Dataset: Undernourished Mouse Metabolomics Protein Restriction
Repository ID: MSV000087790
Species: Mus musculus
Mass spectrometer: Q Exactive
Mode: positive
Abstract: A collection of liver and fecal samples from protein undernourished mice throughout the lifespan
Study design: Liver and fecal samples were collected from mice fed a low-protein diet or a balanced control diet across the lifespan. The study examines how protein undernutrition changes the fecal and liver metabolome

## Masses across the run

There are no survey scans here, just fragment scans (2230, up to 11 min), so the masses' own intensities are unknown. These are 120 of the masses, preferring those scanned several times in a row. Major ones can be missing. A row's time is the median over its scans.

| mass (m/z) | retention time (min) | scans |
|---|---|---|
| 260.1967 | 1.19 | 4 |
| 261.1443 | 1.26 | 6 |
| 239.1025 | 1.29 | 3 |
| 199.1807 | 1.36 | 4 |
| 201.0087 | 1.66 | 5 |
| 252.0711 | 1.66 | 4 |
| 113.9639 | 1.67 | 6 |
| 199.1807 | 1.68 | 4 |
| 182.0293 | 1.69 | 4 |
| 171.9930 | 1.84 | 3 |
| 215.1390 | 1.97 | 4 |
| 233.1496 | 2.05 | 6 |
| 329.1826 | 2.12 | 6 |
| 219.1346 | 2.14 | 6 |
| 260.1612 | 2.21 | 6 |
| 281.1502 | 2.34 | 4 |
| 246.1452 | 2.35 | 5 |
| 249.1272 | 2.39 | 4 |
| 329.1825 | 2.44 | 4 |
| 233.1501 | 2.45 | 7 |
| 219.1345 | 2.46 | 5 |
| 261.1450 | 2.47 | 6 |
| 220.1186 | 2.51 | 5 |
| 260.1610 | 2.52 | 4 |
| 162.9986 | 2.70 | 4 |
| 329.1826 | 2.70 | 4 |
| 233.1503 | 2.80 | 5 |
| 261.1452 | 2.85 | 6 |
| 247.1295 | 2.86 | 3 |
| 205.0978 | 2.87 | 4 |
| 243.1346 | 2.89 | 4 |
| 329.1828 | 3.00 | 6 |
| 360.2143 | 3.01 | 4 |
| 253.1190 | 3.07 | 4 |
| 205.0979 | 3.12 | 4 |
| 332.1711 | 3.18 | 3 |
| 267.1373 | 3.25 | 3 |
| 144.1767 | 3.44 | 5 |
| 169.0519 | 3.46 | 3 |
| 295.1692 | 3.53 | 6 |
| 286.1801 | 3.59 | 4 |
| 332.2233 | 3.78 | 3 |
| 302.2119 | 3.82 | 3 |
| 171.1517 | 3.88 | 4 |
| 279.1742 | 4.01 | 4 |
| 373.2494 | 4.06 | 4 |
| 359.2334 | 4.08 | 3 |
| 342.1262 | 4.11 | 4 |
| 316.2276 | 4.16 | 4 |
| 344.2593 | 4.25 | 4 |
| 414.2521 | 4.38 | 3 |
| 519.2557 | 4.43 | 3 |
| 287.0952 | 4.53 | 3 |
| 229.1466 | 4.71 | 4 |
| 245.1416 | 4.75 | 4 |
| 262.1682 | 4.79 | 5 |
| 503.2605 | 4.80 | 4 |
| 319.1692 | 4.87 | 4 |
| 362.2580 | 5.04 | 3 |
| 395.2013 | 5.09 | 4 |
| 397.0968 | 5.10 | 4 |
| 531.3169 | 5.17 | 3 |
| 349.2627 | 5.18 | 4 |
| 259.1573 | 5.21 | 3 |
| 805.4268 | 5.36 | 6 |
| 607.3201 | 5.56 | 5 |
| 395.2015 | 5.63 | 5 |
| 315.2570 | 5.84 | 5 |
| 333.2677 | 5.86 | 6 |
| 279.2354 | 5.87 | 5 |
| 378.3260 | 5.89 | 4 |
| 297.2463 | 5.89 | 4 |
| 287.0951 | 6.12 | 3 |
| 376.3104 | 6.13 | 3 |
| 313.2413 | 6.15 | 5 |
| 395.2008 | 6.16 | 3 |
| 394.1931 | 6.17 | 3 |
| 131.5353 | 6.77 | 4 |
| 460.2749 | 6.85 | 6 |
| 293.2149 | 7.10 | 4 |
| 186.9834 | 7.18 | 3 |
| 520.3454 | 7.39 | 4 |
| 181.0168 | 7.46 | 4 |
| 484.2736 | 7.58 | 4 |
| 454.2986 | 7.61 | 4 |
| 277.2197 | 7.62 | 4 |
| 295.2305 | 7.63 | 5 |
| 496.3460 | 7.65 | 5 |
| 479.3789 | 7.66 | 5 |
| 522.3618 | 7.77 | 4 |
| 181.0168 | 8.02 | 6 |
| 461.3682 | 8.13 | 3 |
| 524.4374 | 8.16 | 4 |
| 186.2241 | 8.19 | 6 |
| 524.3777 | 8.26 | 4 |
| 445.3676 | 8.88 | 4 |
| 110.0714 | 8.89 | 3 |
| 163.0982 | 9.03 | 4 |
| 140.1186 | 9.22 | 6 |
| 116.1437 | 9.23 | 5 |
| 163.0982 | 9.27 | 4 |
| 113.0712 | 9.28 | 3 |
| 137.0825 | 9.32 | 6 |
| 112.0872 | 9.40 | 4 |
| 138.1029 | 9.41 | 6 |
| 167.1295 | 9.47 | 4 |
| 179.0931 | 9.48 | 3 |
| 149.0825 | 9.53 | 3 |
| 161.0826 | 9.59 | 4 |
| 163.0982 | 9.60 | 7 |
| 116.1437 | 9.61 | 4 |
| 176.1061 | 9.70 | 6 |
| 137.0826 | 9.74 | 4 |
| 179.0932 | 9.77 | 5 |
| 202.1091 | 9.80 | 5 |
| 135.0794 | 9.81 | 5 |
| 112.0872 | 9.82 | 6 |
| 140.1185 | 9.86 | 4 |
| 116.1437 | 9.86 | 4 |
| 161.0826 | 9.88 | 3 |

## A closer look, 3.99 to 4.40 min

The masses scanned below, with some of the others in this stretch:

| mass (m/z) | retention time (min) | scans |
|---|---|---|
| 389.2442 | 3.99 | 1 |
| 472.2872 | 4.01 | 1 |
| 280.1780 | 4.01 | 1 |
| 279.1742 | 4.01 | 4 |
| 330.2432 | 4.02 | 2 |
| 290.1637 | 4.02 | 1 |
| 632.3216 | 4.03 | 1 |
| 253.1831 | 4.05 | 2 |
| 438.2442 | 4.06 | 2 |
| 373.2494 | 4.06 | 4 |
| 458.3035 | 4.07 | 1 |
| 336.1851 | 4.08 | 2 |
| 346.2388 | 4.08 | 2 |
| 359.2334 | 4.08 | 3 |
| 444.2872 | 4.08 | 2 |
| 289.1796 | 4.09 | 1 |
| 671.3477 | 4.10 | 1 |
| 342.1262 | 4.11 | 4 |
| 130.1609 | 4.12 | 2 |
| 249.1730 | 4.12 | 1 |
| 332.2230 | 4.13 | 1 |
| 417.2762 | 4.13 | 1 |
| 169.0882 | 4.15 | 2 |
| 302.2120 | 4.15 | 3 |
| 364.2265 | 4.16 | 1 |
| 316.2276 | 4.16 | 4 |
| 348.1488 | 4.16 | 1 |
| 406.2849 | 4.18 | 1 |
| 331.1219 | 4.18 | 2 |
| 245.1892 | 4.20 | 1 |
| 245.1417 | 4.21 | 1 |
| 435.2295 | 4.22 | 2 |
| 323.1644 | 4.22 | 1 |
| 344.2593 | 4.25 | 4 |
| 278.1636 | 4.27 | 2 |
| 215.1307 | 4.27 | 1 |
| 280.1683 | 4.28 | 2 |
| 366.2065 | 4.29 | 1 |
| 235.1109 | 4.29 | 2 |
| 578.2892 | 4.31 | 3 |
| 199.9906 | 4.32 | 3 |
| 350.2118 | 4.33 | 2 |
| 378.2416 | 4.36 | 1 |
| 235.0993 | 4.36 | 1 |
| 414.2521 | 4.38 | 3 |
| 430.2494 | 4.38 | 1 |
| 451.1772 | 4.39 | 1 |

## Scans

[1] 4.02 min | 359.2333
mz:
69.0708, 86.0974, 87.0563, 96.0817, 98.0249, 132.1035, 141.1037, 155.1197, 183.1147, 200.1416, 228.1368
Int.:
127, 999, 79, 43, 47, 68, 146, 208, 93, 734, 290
Ion C16H31N4O5+, likely [M+H]+ of C16H30N4O5; structure open. This scan alone may not settle the call.
Fragment ions: 69.0708: C5H9+; 86.0974: C5H12N+; 87.0563: C3H7N2O+; 96.0817: C6H10N+; 98.0249: C4H4NO2+; 132.1035: C6H14NO2+; 141.1037: C7H13N2O+; 183.1147: C9H15N2O2+ (loss of C7H16N2O3)
Ranked candidates for C16H30N4O5 [M+H]+: Leu-Asn-Ile, CCC(C)C(NC(=O)C(CC(N)=O)NC(=O)C(N)CC(C)C)C(=O)O: 0.14; Ile-Asn-Ile, CCC(C)C(N)C(=O)NC(CC(N)=O)C(=O)NC(C(=O)O)C(C)CC: 0.09; Ile-Asn-Leu, CCC(C)C(N)C(=O)NC(CC(N)=O)C(=O)NC(CC(C)C)C(=O)O: 0.05; Leu-Asn-Leu, CC(C)CC(N)C(=O)NC(CC(N)=O)C(=O)NC(CC(C)C)C(=O)O: 0.05; other: 0.67

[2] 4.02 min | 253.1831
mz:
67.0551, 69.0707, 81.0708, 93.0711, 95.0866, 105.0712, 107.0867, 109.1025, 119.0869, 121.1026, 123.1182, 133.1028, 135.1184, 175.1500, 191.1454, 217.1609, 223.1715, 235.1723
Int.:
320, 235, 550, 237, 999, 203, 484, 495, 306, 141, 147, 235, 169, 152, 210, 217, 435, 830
Ion C15H25O3+, likely [M+H]+ of C15H24O3; structure open.
Fragment ions: 67.0551: C5H7+ (loss of C10H18O3); 69.0707: C5H9+ (loss of C10H16O3); 81.0708: C6H9+ (loss of C9H16O3); 93.0711: C7H9+ (loss of C8H16O3); 95.0866: C7H11+ (loss of C8H14O3); 105.0712: C8H9+ (loss of C7H16O3); 107.0867: C8H11+ (loss of C7H14O3); 109.1025: C8H13+ (loss of C7H12O3); 119.0869: C9H11+ (loss of C6H14O3); 121.1026: C9H13+ (loss of C6H12O3); 123.1182: C9H15+ (loss of C6H10O3); 133.1028: C10H13+ (loss of C5H12O3); 135.1184: C10H15+ (loss of C5H10O3); 217.1609: C15H21O+ (loss of 2 H2O); 223.1715: C14H23O2+ (loss of CH2O)

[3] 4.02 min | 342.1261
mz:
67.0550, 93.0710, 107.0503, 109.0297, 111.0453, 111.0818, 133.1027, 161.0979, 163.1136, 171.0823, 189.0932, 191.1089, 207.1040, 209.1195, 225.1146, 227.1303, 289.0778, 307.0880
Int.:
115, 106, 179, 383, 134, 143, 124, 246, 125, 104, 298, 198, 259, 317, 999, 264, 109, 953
Neutral losses: H2O + NH3 to 307.0880. Tentative formulas, best first: C16H22FNO4P+, score 0.70; C20H21ClNO2+, score 0.25. Under C16H22FNO4P+: fragments: 307.0880 C16H17FO3P+, 111.0818 C7H11O+, 67.0550 C5H7+.

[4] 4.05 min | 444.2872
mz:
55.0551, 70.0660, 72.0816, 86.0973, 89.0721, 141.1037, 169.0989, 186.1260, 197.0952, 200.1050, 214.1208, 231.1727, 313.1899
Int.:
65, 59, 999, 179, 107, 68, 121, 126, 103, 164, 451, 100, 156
Low-mass fragments fit 141.1037 C7H13N2O+, 89.0721 C3H9N2O+, 86.0973 C5H12N+, 72.0816 C4H10N+, 70.0660 C4H8N+, 55.0551 C4H7+. Often a marker: 86.0973 (leucine or isoleucine immonium); isomers are possible. Tentative formulas, best first: C25H38N3O4+, score 0.11.

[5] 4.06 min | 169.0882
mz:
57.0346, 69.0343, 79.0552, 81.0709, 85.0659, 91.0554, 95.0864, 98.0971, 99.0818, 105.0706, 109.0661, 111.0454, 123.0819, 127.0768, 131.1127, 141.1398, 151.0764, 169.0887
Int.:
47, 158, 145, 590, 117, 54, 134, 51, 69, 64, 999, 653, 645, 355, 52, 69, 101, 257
Neutral losses: C2H2O to 127.0768, CH2O2 to 123.0819, C2H4O2 to 109.0661, C2H2O3 to 95.0864. Low-mass fragments fit 127.0768 C7H11O2+, 123.0819 C8H11O+, 111.0454 C6H7O2+, 109.0661 C7H9O+, 105.0706 C8H9+, 99.0818 C6H11O+, 95.0864 C7H11+, 81.0709 C6H9+, 79.0552 C6H7+.

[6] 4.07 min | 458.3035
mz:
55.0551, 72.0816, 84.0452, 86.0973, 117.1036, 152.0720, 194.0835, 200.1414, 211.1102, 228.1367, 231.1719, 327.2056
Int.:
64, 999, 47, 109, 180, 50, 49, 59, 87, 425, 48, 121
Low-mass fragments fit 117.1036 C5H13N2O+, 86.0973 C5H12N+, 72.0816 C4H10N+, 55.0551 C4H7+. Tentative formulas, best first: C26H40N3O4+, score 0.10.

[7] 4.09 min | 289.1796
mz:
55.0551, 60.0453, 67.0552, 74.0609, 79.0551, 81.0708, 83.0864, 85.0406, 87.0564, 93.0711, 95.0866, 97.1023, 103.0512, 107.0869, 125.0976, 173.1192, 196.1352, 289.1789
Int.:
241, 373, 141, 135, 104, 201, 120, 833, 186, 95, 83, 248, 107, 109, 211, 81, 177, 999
Low-mass fragments fit 125.0976 C8H13O+, 107.0869 C8H11+, 97.1023 C7H13+, 95.0866 C7H11+, 93.0711 C7H9+, 87.0564 C3H7N2O+, 85.0406 C3H5N2O+, 83.0864 C6H11+, 81.0708 C6H9+, 79.0551 C6H7+, 74.0609 C3H8NO+, 67.0552 C5H7+, 60.0453 C2H6NO+, 55.0551 C4H7+.

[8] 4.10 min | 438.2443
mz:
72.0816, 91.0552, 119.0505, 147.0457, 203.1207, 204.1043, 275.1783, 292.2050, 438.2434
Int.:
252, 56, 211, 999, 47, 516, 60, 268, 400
Tentatively Dicoumaroyl Spermidine, O=C(C=Cc1ccc(O)cc1)NCCCCNCCCNC(=O)C=Cc1ccc(O)cc1 (C25H31N3O4, [M+H]+).
Fragment ions: 72.0816: C4H10N+; 91.0552: C7H7+; 119.0505: C8H7O+; 147.0457: C9H7O2+; 438.2434: C25H32N3O4+ precursor
Ranked candidates for C25H31N3O4 [M+H]+: Dicoumaroyl Spermidine, O=C(C=Cc1ccc(O)cc1)NCCCCNCCCNC(=O)C=Cc1ccc(O)cc1: 0.53; O=C1CC(c2ccc(O)cc2)NCCCN(C(=O)C=Cc2ccc(O)cc2)CCCCN1: 0.09; O=C1CC(c2ccc(O)cc2)NCCCCN(C(=O)C=Cc2ccc(O)cc2)CCCN1 (in silico): 0.03; other: 0.35

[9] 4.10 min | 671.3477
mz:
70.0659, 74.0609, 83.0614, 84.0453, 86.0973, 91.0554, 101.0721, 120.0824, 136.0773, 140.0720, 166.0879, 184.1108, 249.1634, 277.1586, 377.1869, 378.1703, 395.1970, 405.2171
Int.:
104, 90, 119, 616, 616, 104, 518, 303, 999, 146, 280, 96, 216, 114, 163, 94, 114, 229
Ion C33H47N6O9+, likely [M+H]+ of C33H46N6O9; structure open. Class: Polypeptides.
Fragment ions: 70.0659: C4H8N+; 74.0609: C3H8NO+; 83.0614: C4H7N2+; 84.0453: C4H6NO+; 86.0973: C5H12N+; 91.0554: C7H7+; 101.0721: C4H9N2O+; 120.0824: C8H10N+; 136.0773: C8H10NO+; 140.0720: C7H10NO2+; 166.0879: C9H12NO2+; 184.1108: C13H14N+; 249.1634: C19H21+; 277.1586: C20H21O+; 377.1869: C23H25N2O3+; 378.1703: C23H24NO4+; 395.1970: C23H27N2O4+
Ranked candidates for C33H46N6O9 [M+H]+: CC(C)CC(N)C(=O)NC(Cc1ccc(O)cc1)C(=O)NC(CCC(N)=O)C(=O)NC(C(=O)NC(Cc1ccccc1)C(=O)O)C(C)O (in silico): 0.12; other: 0.88

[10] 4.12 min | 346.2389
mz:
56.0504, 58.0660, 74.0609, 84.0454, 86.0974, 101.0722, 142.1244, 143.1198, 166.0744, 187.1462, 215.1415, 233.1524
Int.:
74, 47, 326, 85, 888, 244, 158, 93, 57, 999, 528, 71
Low-mass fragments fit 101.0722 C4H9N2O+, 86.0974 C5H12N+, 84.0454 C4H6NO+, 74.0609 C3H8NO+, 56.0504 C3H6N+. Often a marker: 86.0974 (leucine or isoleucine immonium); isomers are possible.

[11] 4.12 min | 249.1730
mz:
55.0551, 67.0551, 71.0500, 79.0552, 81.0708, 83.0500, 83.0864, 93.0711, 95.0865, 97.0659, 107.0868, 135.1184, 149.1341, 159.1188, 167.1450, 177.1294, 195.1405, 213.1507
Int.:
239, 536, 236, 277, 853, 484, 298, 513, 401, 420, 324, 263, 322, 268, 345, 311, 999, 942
Neutral losses: 2 H2O to 213.1507, 3 H2O to 195.1405. Low-mass fragments fit 83.0864 C6H11+, 55.0551 C4H7+.

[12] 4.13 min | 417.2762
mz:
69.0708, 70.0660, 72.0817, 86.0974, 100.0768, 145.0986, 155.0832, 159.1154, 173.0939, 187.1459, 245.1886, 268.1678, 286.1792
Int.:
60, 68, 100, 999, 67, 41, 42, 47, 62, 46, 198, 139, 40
Low-mass fragments fit 86.0974 C5H12N+, 72.0817 C4H10N+, 70.0660 C4H8N+, 69.0708 C5H9+. Often a marker: 86.0974 (leucine or isoleucine immonium); isomers are possible. Tentative formulas, best first: C24H37N2O4+, score 0.38.

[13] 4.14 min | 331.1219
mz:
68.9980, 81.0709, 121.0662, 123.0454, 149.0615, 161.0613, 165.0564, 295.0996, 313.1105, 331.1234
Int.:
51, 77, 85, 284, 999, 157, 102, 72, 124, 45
Best ion formula, uncertain: C18H19O6+. This scan alone may not settle the call. Some main peaks are unassigned, so the spectrum may be mixed.

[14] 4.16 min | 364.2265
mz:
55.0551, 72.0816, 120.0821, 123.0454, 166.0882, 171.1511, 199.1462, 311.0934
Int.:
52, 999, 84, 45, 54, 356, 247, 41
Ion C19H30N3O4+, likely [M+H]+ of C19H29N3O4; structure open. This scan alone may not settle the call.
Fragment ions: 55.0551: C4H7+; 72.0816: C4H10N+; 120.0821: C8H10N+; 123.0454: C7H7O2+; 199.1462: C10H19N2O2+ (loss of C9H11NO2)
Ranked candidates for C19H29N3O4 [M+H]+: Val-Val-Phe, CC(C)C(N)C(=O)NC(C(=O)NC(Cc1ccccc1)C(=O)O)C(C)C: 0.45; other: 0.55

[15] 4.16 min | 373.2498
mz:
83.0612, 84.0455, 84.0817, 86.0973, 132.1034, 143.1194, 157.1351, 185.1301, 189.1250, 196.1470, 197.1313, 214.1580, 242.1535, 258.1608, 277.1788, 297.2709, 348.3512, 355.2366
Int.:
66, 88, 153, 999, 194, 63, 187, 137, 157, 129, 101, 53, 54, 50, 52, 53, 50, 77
Best ion formula, uncertain: C22H33N2O3+.
Fragment ions: 83.0612: C4H7N2+; 84.0455: C4H6NO+; 84.0817: C5H10N+; 86.0973: C5H12N+; 132.1034: C6H14NO2+; 143.1194: C7H15N2O+; 157.1351: C8H17N2O+; 185.1301: C9H17N2O2+ (loss of C13H16O); 189.1250: C8H17N2O3+ (loss of C14H16); 197.1313: C15H17+ (loss of C7H16N2O3); 214.1580: C15H20N+ (loss of C7H13NO3); 242.1535: C16H20NO+ (loss of C6H13NO2); 277.1788: C17H25O3+ (loss of C5H8N2); 355.2366: C22H31N2O2+ (loss of H2O)

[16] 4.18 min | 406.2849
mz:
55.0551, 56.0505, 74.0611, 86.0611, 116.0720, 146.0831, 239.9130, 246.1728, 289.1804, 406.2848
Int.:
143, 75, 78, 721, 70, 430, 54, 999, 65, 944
Tentative formulas, best first: C26H36N3O+, score 0.55. If right, neutral C26H35N3O, [M+H]+. Under C26H36N3O+: fragment formulas: 86.0611 C4H8NO+, 74.0611 C3H8NO+, 56.0505 C3H6N+, 55.0551 C4H7+.

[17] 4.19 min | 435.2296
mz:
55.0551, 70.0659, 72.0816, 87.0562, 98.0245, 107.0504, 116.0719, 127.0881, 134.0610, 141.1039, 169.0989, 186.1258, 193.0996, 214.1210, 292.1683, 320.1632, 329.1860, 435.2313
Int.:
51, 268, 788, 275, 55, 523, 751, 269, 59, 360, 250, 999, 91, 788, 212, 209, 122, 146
Ion C21H31N4O6+, likely [M+H]+ of C21H30N4O6; structure open. Class: Carboxylic acids and derivatives. This scan alone may not settle the call.
Fragment ions: 55.0551: C4H7+; 70.0659: C4H8N+; 72.0816: C4H10N+; 87.0562: C3H7N2O+; 98.0245: C4H4NO2+; 107.0504: C7H7O+; 116.0719: C5H10NO2+; 127.0881: C6H11N2O+; 134.0610: C8H8NO+; 141.1039: C7H13N2O+; 169.0989: C8H13N2O2+; 193.0996: C15H13+; 329.1860: C19H25N2O3+ (loss of C2H6N2O3)

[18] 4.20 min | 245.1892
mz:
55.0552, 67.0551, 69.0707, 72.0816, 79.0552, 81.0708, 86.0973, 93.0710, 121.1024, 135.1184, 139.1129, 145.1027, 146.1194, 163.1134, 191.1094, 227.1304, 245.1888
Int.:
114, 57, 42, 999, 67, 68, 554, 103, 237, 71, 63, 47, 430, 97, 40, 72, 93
Ion C12H25N2O3+, likely [M+H]+ of C12H24N2O3; structure open. Class: Carboxylic acids and derivatives. This scan alone may not settle the call.
Fragment ions: 55.0552: C4H7+ (loss of C8H18N2O3); 67.0551: C5H7+ (loss of C7H18N2O3); 69.0707: C5H9+ (loss of C7H16N2O3); 72.0816: C4H10N+ (loss of C8H15NO3); 79.0552: C6H7+; 81.0708: C6H9+ (loss of C6H16N2O3); 86.0973: C5H12N+ (loss of C7H13NO3); 93.0710: C7H9+; 121.1024: C9H13+; 135.1184: C10H15+; 139.1129: C9H15O+ (loss of C3H10N2O2); 145.1027: C11H13+; 163.1134: C11H15O+; 245.1888: C12H25N2O3+ precursor

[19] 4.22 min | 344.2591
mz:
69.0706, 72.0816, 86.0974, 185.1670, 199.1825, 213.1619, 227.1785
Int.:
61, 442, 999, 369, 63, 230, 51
Low-mass fragments fit 86.0974 C5H12N+, 72.0816 C4H10N+, 69.0706 C5H9+. Often a marker: 86.0974 (leucine or isoleucine immonium); isomers are possible.

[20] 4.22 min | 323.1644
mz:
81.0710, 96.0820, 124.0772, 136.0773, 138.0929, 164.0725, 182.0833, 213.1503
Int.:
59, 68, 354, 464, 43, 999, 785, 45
Best ion formula, uncertain: C16H23N2O5+. This scan alone may not settle the call. Some main peaks are unassigned, so the spectrum may be mixed.

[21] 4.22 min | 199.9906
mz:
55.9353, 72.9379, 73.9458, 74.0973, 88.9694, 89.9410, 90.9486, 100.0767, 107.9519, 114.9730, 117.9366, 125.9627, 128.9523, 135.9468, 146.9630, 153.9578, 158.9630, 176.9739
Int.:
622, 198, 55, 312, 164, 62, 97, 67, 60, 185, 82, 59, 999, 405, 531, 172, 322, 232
Reads as inorganic or metal-containing ion.

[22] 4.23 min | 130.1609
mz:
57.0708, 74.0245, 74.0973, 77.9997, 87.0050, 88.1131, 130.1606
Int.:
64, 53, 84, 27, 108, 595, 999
Neutral losses: C3H6 to 88.1131, C4H8 to 74.0973. Low-mass fragments fit 88.1131 C5H14N+, 74.0973 C4H12N+, 57.0708 C4H9+.

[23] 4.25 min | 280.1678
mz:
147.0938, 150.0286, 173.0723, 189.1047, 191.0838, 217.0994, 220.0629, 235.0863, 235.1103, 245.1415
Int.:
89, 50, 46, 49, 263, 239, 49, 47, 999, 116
Neutral losses: C2H7N to 235.1103. Tentative formulas, best first: C19H22NO+, score 0.45.

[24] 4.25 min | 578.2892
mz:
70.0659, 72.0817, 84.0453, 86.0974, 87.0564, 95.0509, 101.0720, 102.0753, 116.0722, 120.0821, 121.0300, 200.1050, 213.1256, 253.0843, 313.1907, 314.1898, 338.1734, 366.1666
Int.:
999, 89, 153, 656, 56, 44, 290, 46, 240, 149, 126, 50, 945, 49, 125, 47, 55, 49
Low-mass fragments fit 116.0722 C5H10NO2+, 101.0720 C4H9N2O+, 87.0564 C3H7N2O+, 86.0974 C5H12N+, 84.0453 C4H6NO+, 72.0817 C4H10N+, 70.0659 C4H8N+. Often a marker: 86.0974 (leucine or isoleucine immonium), 84.0453 (glutamate or glutamine fragment), 70.0659 (proline immonium); isomers are possible.

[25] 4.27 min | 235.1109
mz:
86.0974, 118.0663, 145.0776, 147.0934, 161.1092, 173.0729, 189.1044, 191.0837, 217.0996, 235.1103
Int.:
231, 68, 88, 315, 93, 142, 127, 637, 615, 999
Neutral losses: H2O to 217.0996, CH2O2 to 189.1044, C2H2O3 to 161.1092. Low-mass fragments fit 86.0974 C5H12N+. Often a marker: 86.0974 (leucine or isoleucine immonium); isomers are possible.

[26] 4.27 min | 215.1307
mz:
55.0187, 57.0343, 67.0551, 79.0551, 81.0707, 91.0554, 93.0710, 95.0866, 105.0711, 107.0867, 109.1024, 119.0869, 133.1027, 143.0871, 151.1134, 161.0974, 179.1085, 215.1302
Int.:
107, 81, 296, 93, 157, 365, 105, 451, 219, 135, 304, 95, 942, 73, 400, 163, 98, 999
Neutral losses: 2 H2O to 179.1085, 3 H2O to 161.0974, CH2O2 + H2O to 151.1134. Low-mass fragments fit 151.1134 C10H15O+, 109.1024 C8H13+, 107.0867 C8H11+, 95.0866 C7H11+, 93.0710 C7H9+, 81.0707 C6H9+, 79.0551 C6H7+, 67.0551 C5H7+, 57.0343 C3H5O+, 55.0187 C3H3O+.

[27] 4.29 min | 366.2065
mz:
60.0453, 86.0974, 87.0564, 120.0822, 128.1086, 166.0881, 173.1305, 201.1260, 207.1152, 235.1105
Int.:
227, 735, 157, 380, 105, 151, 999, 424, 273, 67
Best ion formula, uncertain: C18H28N3O5+. This scan alone may not settle the call.
Fragment ions: 60.0453: C2H6NO+; 86.0974: C5H12N+; 87.0564: C3H7N2O+; 120.0822: C8H10N+; 128.1086: C7H14NO+; 207.1152: C16H15+

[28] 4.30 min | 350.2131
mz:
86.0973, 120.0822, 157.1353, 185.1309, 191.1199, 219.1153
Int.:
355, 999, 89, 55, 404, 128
Low-mass fragments fit 86.0973 C5H12N+. Often a marker: 86.0973 (leucine or isoleucine immonium); isomers are possible. Tentative formulas, best first: C16H33NO5P+, score 0.13.

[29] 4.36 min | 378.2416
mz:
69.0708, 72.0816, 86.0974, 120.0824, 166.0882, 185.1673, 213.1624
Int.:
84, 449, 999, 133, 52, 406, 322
Ion C20H32N3O4+, likely [M+H]+ of C20H31N3O4; structure open. Class: Polypeptides. This scan alone may not settle the call.
Fragment ions: 69.0708: C5H9+; 72.0816: C4H10N+; 86.0974: C5H12N+; 120.0824: C8H10N+; 213.1624: C16H21+ (loss of C4H11N3O4)
Ranked candidates for C20H31N3O4 [M+H]+: Val-Leu-Phe, CC(C)CC(NC(=O)C(N)C(C)C)C(=O)NC(Cc1ccccc1)C(=O)O: 0.17; Val-Ile-Phe, CCC(C)C(NC(=O)C(N)C(C)C)C(=O)NC(Cc1ccccc1)C(=O)O: 0.07; other: 0.76

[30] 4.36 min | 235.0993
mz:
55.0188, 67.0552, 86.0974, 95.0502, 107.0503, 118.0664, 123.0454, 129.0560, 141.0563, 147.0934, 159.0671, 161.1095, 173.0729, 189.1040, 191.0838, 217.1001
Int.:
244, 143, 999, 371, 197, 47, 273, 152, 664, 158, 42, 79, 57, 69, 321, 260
Low-mass fragments fit 67.0552 C5H7+, 55.0188 C3H3O+.

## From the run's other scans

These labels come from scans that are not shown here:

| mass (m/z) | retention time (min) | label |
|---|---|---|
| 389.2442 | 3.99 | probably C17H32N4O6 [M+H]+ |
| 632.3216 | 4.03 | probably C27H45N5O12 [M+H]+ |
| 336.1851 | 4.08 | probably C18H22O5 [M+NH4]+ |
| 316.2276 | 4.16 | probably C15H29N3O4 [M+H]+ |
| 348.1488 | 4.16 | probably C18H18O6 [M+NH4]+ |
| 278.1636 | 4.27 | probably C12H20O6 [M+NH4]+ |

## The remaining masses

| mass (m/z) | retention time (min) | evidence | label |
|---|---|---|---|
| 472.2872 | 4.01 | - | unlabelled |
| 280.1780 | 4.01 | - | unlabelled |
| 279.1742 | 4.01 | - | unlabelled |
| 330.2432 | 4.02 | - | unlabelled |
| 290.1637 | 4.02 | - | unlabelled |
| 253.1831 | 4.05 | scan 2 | probably C15H24O3 [M+H]+ |
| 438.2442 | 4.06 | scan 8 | tentatively Dicoumaroyl Spermidine, C25H31N3O4 [M+H]+ |
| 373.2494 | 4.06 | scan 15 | tentatively C22H33N2O3+ |
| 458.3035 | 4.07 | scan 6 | unlabelled |
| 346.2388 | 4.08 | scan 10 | unlabelled |
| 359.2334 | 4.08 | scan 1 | probably C16H30N4O5 [M+H]+ |
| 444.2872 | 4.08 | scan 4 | unlabelled |
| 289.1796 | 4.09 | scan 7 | unlabelled |
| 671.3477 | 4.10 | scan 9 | probably C33H46N6O9 [M+H]+ |
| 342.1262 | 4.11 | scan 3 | unlabelled |
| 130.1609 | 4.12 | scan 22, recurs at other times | unlabelled (perhaps background, or a peak's tail) |
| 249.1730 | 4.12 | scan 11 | unlabelled |
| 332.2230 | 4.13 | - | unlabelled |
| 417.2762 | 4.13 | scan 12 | unlabelled |
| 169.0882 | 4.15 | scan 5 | unlabelled |
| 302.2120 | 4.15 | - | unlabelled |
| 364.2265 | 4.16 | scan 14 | probably C19H29N3O4 [M+H]+ |
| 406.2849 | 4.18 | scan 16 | unlabelled |
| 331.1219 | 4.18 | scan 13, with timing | probably [M+H]+ of the molecule that gives 348.1488 (C18H18O6) |
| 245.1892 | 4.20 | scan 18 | probably C12H24N2O3 [M+H]+ |
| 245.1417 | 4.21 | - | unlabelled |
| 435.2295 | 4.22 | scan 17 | probably C21H30N4O6 [M+H]+ |
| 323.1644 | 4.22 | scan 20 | tentatively C16H23N2O5+ (the spectrum may be mixed) |
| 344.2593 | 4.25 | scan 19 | unlabelled |
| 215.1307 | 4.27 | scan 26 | unlabelled |
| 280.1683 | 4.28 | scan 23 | unlabelled |
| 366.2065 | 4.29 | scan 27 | tentatively C18H28N3O5+ |
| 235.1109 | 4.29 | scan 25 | unlabelled |
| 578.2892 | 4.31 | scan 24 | unlabelled |
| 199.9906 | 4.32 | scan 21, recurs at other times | probably an inorganic or metal-containing ion (perhaps background, or a peak's tail) |
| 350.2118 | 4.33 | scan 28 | unlabelled |
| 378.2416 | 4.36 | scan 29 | probably C20H31N3O4 [M+H]+ |
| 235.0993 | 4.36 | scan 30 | unlabelled |
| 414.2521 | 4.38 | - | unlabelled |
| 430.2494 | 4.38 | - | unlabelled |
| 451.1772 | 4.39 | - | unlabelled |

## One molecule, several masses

- At 4.16 min, 2 masses probably come from one molecule, C18H18O6: 348.1488 [M+NH4]+ and 331.1219 [M+H]+.